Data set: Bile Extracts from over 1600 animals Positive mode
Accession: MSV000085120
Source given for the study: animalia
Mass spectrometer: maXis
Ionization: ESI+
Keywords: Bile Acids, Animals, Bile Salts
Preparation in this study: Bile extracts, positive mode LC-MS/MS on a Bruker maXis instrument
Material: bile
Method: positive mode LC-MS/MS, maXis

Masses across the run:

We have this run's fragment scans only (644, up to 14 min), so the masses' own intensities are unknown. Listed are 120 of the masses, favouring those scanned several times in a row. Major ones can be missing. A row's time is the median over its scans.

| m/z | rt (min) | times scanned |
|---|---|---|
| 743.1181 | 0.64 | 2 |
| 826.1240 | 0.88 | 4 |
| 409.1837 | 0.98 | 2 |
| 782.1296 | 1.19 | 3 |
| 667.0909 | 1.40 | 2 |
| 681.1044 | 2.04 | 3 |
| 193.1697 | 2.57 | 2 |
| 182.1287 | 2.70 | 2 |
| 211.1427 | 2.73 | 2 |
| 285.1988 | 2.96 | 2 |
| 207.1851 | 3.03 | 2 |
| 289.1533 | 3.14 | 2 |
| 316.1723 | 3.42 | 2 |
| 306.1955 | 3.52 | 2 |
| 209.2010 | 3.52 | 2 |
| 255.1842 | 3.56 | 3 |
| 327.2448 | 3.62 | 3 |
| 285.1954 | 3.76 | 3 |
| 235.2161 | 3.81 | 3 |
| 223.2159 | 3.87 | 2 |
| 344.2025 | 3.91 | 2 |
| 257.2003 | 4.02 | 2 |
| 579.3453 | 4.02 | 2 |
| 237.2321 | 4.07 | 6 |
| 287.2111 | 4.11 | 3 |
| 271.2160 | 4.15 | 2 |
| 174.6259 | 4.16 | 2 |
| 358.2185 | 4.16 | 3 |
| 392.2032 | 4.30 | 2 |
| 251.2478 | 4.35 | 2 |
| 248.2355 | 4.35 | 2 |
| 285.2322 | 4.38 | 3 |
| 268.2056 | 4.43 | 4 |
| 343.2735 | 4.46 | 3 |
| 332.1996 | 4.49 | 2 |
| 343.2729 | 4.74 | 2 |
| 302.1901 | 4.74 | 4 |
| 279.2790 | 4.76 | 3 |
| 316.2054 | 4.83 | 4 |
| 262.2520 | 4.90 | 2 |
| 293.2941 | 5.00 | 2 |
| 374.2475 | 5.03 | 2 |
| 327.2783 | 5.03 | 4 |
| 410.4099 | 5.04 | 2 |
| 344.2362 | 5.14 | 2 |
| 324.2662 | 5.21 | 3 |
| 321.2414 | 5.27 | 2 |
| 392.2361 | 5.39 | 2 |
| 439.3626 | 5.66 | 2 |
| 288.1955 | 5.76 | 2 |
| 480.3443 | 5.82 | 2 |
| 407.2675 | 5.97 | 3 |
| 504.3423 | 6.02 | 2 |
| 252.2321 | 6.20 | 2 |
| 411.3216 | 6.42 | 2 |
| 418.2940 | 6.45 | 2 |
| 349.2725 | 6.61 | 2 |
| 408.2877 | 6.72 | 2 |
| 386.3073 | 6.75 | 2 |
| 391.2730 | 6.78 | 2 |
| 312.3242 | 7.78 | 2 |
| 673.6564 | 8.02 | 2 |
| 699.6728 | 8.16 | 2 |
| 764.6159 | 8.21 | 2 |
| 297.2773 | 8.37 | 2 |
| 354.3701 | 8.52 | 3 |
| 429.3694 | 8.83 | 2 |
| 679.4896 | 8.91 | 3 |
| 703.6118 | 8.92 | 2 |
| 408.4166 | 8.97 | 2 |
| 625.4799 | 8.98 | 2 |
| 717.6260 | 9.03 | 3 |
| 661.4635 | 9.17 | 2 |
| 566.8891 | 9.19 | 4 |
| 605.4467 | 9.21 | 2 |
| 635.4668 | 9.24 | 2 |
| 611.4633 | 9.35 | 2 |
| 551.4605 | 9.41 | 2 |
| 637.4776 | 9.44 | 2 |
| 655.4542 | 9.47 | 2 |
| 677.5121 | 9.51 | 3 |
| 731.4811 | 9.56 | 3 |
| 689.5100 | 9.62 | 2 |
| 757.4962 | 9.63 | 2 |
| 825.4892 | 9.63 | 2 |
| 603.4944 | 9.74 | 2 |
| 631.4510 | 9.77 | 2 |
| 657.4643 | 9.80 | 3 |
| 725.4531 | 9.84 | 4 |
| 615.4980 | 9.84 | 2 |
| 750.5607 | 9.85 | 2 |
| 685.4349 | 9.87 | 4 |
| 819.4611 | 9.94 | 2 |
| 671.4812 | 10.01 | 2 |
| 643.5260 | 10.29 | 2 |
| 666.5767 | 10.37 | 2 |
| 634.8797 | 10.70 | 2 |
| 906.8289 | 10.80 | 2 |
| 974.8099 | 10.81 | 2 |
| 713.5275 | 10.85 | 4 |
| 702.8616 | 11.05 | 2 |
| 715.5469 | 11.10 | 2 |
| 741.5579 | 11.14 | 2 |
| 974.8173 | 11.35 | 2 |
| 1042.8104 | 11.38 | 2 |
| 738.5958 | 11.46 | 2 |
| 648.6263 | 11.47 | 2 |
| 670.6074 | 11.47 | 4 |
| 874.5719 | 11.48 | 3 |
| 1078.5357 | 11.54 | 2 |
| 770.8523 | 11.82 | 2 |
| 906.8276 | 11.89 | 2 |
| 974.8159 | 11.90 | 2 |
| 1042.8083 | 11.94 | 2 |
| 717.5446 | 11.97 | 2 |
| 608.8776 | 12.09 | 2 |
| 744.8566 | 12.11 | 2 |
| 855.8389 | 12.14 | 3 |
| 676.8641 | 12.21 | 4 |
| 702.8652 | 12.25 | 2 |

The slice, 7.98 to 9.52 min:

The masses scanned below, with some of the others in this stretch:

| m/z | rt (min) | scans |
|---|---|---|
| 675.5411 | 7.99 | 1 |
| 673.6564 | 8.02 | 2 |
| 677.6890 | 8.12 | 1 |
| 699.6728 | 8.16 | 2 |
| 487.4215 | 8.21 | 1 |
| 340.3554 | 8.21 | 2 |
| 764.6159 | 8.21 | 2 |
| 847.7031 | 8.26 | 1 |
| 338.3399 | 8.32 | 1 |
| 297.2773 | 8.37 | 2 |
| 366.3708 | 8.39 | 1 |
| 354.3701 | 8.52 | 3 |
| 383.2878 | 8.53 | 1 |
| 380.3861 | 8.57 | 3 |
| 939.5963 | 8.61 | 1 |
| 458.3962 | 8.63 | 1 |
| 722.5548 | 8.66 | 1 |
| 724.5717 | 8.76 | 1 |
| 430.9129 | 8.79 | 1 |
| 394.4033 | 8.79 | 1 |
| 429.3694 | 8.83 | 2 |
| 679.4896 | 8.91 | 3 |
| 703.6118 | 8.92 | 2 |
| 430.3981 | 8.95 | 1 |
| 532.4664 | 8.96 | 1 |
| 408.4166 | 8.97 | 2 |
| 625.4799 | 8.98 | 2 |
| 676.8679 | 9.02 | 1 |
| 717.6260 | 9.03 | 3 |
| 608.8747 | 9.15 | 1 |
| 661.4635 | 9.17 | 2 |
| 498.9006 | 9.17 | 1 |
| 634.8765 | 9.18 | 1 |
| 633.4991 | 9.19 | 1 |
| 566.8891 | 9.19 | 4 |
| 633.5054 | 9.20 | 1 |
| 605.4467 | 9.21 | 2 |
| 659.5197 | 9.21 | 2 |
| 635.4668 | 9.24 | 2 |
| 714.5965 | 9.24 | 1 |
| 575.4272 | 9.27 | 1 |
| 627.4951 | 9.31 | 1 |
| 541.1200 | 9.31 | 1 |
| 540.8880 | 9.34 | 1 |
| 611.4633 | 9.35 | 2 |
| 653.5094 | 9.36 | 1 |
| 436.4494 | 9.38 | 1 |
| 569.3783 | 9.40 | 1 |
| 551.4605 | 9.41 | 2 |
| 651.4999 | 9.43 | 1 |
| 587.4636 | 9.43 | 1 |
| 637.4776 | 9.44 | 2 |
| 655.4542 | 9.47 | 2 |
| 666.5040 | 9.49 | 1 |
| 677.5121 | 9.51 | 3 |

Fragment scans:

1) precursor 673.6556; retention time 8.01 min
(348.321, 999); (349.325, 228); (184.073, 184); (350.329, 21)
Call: [2M+Na]+ of C21H43NO; a weak lead is amylamine-C16:0, CCCCCCCCCCCCCCCC(=O)NCCCCC or something close to it. Another ion of the same compound would help confirm this.
Annotated peaks:
- 348.321: C21H43NNaO+

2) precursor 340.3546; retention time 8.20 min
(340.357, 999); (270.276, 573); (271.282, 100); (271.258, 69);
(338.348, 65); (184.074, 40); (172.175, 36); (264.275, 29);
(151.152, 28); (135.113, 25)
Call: Ion formula probably C22H46NO+. This scan alone may not settle the call.

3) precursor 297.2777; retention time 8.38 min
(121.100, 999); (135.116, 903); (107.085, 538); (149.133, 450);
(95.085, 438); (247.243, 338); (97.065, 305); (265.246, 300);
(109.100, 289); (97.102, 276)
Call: Tentatively the lipid FA 18:1 methyl ester (C19H36O2, [M+H]+).
Annotated peaks:
- 247.243: C18H31+
- 149.133: C11H17+
- 135.116: C10H15+
- 121.100: C9H13+
- 109.100: C8H13+
- 107.085: C8H11+
- 97.102: C7H13+
- 97.065: C6H9O+
- 95.085: C7H11+

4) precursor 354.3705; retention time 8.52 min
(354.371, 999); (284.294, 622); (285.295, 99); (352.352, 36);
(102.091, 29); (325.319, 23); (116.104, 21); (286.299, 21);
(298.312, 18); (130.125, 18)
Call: [M+H]+ of C23H47NO; a weak lead is amylamine-C18:0, CCCCCCCCCCCCCCCCCC(=O)NCCCCC or something close to it. This scan alone may not settle the call.
Ranked candidates for C23H47NO [M+H]+:
- amylamine-C18:0, CCCCCCCCCCCCCCCCCC(=O)NCCCCC: 6%
- N-dodecylundecanamide, CCCCCCCCCCCCNC(=O)CCCCCCCCCC: 3%
- N-(3-methylbutyl)octadecanamide, CCCCCCCCCCCCCCCCCC(=O)NCCC(C)C: 3%
- other: 88%
Annotated peaks:
- 354.371: C23H48NO+ precursor
- 284.294: C18H38NO+ (loss of C5H10)
- 102.091: C5H12NO+

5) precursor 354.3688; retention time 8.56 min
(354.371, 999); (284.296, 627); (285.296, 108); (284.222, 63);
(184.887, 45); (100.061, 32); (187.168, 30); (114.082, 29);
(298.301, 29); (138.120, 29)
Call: [M+H]+ of C23H47NO; a weak lead is amylamine-C18:0, CCCCCCCCCCCCCCCCCC(=O)NCCCCC or something close to it. This scan alone may not settle the call.
Ranked candidates for C23H47NO [M+H]+:
- amylamine-C18:0, CCCCCCCCCCCCCCCCCC(=O)NCCCCC: 6%
- N-dodecylundecanamide, CCCCCCCCCCCCNC(=O)CCCCCCCCCC: 3%
- N-(3-methylbutyl)octadecanamide, CCCCCCCCCCCCCCCCCC(=O)NCCC(C)C: 3%
- other: 88%
Annotated peaks:
- 354.371: C23H48NO+ precursor
- 284.296: C18H38NO+ (loss of C5H10)

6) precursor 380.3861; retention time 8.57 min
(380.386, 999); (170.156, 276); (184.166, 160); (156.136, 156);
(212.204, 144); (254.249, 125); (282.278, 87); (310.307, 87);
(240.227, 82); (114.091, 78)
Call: Ion formula probably C25H50NO+.

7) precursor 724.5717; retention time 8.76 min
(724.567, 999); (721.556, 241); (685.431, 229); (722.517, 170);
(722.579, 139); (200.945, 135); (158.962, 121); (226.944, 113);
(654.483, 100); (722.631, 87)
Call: Ion formula probably C40H79NNaO8+. Another ion of the same compound would help confirm this. Much of the strong signal is not assigned to this ion.

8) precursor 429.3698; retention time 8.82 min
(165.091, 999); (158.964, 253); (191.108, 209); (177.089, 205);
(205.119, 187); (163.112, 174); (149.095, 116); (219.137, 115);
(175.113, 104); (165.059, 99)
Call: Ion formula C29H49O2+; adduct and structure open. Likely class: Prenol lipids.
Ranked candidates for C29H48O2 [M+H]+:
- Cc1c(C)c2c(c(C)c1O)CCC(C)(C=CCC(C)CCCC(C)CCCC(C)C)O2: 26%
- other: 74%
Annotated peaks:
- 219.137: C14H19O2+
- 191.108: C12H15O2+
- 177.089: C11H13O2+
- 175.113: C12H15O+
- 165.091: C10H13O2+
- 163.112: C11H15O+
- 149.095: C10H13O+

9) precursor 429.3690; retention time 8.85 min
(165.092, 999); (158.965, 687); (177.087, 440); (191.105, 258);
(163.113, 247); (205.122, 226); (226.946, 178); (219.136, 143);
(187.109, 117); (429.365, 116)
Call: Ion formula probably C29H49O2+.

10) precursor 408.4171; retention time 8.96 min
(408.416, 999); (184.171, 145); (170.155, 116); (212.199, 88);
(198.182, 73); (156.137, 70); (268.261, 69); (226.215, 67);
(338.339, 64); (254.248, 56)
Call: [M+H]+ of C27H53NO; a weak lead is CCCCCCCCC=CCCCCCCCCCCCC(=O)NCCCCC or something close to it. Likely class: Fatty Acyls.
Annotated peaks:
- 408.416: C27H54NO+ precursor
- 338.339: C22H44NO+ (loss of C5H10)
- 268.261: C17H34NO+
- 254.248: C16H32NO+
- 226.215: C14H28NO+
- 212.199: C13H26NO+
- 184.171: C11H22NO+
- 170.155: C10H20NO+
- 156.137: C9H18NO+

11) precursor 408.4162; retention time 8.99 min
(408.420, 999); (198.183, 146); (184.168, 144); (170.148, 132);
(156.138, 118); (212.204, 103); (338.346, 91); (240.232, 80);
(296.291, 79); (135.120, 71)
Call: [M+H]+ of C27H53NO; a weak lead is N-pentyldocos-11-enamide, CCCCCCCCCCC=CCCCCCCCCCC(=O)NCCCCC or something close to it.

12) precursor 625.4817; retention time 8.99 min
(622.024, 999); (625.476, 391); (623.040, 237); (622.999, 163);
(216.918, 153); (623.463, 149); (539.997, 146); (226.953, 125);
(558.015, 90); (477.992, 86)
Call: Ion formula probably C38H66NaO5+. Another ion of the same compound would help confirm this. Much of the strong signal is not assigned to this ion.

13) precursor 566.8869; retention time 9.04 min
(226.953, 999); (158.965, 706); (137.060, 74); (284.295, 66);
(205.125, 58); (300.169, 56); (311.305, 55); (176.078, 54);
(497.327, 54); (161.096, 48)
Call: Likely salt cluster ion. This scan alone may not settle the call.

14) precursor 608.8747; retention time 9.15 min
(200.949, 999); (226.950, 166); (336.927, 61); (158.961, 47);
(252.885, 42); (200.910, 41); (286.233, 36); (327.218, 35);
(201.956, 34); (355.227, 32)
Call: Likely inorganic or metal-containing ion.

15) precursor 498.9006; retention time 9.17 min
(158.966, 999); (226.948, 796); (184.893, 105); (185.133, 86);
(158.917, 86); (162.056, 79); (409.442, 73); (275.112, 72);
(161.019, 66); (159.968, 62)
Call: Likely salt cluster ion. This scan alone may not settle the call.

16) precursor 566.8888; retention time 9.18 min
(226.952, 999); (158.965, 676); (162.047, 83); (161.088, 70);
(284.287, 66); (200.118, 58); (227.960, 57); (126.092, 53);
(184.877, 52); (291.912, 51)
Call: Likely salt cluster ion.

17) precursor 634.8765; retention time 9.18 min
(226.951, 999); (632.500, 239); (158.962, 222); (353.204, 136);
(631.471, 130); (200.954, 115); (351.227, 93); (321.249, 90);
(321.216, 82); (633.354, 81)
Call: Likely salt cluster ion. This scan alone may not settle the call.

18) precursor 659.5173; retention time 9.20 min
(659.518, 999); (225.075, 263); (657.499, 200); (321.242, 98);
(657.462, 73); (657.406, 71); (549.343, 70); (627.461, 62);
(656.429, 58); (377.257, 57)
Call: Ion formula C39H72NaO6+; adduct and structure open. This scan alone may not settle the call.

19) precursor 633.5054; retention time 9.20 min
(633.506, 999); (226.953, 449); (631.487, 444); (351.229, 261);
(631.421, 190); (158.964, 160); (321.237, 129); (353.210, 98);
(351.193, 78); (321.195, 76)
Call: Ion formula C37H70NaO6+; adduct and structure open. This scan alone may not settle the call.

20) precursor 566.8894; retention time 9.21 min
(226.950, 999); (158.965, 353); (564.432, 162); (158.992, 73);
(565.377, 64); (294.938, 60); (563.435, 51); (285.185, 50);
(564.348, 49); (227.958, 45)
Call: Likely salt cluster ion.

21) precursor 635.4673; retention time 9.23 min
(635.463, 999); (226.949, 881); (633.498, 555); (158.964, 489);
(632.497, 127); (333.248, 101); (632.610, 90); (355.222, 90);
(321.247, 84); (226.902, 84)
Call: Ion formula probably C34H68O8P+. This scan alone may not settle the call. Much of the strong signal is not assigned to this ion.

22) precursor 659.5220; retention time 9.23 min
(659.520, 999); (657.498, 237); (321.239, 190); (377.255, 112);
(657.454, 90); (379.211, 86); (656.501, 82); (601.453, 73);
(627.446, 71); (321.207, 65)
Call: Ion formula C39H72NaO6+; adduct and structure open. This scan alone may not settle the call.

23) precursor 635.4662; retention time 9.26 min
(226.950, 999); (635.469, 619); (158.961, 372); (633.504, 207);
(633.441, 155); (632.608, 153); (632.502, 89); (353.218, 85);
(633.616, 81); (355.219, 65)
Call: Ion formula probably C34H68O8P+. This scan alone may not settle the call. Much of the strong signal is not assigned to this ion.

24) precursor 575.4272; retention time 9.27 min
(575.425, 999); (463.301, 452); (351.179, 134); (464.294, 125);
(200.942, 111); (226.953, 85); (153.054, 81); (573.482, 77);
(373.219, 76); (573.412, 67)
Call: Ion formula probably C33H60NaO6+. This scan alone may not settle the call.

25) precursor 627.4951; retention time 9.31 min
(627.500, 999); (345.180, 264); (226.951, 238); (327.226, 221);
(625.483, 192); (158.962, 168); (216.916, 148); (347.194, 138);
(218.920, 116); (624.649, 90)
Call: Ion formula probably C38H68NaO5+. Another ion of the same compound would help confirm this.

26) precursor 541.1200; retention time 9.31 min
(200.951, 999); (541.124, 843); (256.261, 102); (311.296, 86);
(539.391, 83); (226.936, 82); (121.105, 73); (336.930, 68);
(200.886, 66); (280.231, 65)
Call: Likely siloxane background ion. This scan alone may not settle the call.

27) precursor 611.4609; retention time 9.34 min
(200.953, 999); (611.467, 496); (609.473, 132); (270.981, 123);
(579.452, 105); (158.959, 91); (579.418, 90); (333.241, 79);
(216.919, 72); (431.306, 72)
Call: Ion formula probably C37H64NaO5+. This scan alone may not settle the call. Much of the strong signal is not assigned to this ion.

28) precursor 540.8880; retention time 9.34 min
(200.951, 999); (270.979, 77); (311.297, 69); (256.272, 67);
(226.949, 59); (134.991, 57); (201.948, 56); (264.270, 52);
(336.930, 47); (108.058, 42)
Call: Likely inorganic or metal-containing ion. This scan alone may not settle the call.

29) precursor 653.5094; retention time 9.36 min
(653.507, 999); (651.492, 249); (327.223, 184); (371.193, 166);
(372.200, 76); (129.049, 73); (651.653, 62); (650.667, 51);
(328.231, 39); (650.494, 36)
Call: Ion formula probably C40H70NaO5+. Another ion of the same compound would help confirm this.

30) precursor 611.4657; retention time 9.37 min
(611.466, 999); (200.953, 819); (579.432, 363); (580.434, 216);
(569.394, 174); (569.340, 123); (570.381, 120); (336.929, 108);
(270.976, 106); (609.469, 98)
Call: Ion formula probably C37H64NaO5+. This scan alone may not settle the call. Much of the strong signal is not assigned to this ion.

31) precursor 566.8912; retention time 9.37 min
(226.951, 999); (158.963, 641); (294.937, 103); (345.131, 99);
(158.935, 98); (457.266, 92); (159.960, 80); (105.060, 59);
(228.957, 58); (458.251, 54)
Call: Likely salt cluster ion.

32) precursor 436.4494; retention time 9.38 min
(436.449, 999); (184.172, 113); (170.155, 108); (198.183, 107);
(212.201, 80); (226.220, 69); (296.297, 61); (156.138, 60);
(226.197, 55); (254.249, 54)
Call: Ion formula probably C29H58NO+.

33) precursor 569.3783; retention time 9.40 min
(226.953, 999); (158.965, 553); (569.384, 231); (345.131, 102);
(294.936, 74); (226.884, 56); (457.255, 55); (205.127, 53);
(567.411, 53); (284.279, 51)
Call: Ion formula C33H54NaO6+; adduct and structure open. Another ion of the same compound would help confirm this. Much of the strong signal is not assigned to this ion.

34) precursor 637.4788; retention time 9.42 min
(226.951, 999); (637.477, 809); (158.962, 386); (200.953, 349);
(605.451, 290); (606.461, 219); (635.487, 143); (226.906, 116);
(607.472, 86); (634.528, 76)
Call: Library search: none. Formula: undetermined. Losses from the precursor: CH4O to 605.451.

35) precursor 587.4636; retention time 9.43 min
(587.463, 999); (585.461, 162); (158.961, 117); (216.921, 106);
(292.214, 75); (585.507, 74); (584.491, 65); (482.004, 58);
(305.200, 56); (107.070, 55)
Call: Ion formula probably C35H64NaO5+. This scan alone may not settle the call.

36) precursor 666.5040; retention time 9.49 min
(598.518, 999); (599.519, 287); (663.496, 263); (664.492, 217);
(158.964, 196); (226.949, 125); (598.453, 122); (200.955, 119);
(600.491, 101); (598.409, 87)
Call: Likely inorganic or metal-containing ion. This scan alone may not settle the call.

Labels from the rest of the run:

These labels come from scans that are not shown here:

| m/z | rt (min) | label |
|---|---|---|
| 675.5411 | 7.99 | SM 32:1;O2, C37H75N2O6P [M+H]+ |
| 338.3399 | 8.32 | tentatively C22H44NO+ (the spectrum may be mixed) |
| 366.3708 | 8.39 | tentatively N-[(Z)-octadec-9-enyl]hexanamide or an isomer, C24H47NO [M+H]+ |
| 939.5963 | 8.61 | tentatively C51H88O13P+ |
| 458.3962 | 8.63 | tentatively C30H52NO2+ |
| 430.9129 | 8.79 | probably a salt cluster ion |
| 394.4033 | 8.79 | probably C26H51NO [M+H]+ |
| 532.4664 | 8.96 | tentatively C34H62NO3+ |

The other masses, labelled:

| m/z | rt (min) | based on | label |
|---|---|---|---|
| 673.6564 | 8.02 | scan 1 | tentatively amylamine-C16:0 or an isomer, C21H43NO [2M+Na]+, usually a lab contaminant |
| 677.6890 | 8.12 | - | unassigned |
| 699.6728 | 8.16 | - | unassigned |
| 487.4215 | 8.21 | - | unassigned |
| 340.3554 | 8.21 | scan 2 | tentatively C22H46NO+ |
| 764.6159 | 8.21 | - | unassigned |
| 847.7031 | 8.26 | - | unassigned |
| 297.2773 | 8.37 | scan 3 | tentatively FA 18:1 methyl ester, C19H36O2 [M+H]+ |
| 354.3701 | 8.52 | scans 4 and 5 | tentatively amylamine-C18:0 or an isomer, C23H47NO [M+H]+ |
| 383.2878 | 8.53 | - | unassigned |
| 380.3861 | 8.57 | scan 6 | tentatively C25H50NO+ |
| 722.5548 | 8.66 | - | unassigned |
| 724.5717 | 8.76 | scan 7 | tentatively C40H79NNaO8+ (the spectrum may be mixed) |
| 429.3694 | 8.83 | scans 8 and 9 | C29H49O2+ |
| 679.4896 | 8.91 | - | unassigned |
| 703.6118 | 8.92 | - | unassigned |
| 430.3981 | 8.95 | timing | probably [M+Na]+ of the molecule that gives 408.4166 (tentatively CCCCCCCCC=CCCCCCCCCCCCC(=O)NCCCCC or an isomer), usually a lab contaminant |
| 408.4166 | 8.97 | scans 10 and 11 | tentatively CCCCCCCCC=CCCCCCCCCCCCC(=O)NCCCCC or an isomer, C27H53NO [M+H]+, usually a lab contaminant |
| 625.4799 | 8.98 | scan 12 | tentatively C38H66NaO5+ (the spectrum may be mixed) |
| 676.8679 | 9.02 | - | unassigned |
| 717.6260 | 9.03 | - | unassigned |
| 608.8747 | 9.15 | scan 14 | probably an inorganic or metal-containing ion |
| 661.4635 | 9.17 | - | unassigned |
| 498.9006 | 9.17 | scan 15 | probably a salt cluster ion |
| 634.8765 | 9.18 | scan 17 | probably a salt cluster ion |
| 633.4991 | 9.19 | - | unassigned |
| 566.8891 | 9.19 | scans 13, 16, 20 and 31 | probably a salt cluster ion |
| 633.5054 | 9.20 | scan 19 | probably C37H70NaO6+ |
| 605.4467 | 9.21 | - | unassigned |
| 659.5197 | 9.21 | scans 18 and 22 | probably C39H72NaO6+ |
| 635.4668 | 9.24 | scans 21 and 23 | tentatively C34H68O8P+ (the spectrum may be mixed) |
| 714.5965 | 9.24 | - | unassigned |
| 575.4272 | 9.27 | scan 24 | tentatively C33H60NaO6+ |
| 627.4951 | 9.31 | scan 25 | tentatively C38H68NaO5+ |
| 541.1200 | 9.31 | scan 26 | probably a siloxane background ion |
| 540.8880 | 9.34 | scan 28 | probably an inorganic or metal-containing ion |
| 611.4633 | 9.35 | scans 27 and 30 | tentatively C37H64NaO5+ (the spectrum may be mixed) |
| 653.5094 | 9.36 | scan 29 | tentatively C40H70NaO5+ |
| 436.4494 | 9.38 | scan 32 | tentatively C29H58NO+ |
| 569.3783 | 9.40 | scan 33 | probably C33H54NaO6+ (the spectrum may be mixed) |
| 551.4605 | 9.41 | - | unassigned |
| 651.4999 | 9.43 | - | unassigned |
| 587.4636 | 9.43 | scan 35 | tentatively C35H64NaO5+ |
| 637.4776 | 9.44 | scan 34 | unassigned |
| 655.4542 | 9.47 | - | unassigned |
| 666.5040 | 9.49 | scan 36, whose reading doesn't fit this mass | unassigned |
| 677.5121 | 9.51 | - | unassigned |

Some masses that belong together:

- At 8.97 min, 2 masses probably come from one molecule, tentatively CCCCCCCCC=CCCCCCCCCCCCC(=O)NCCCCC or an isomer (C27H53NO), usually a lab contaminant: 408.4166 [M+H]+ and 430.3981 [M+Na]+.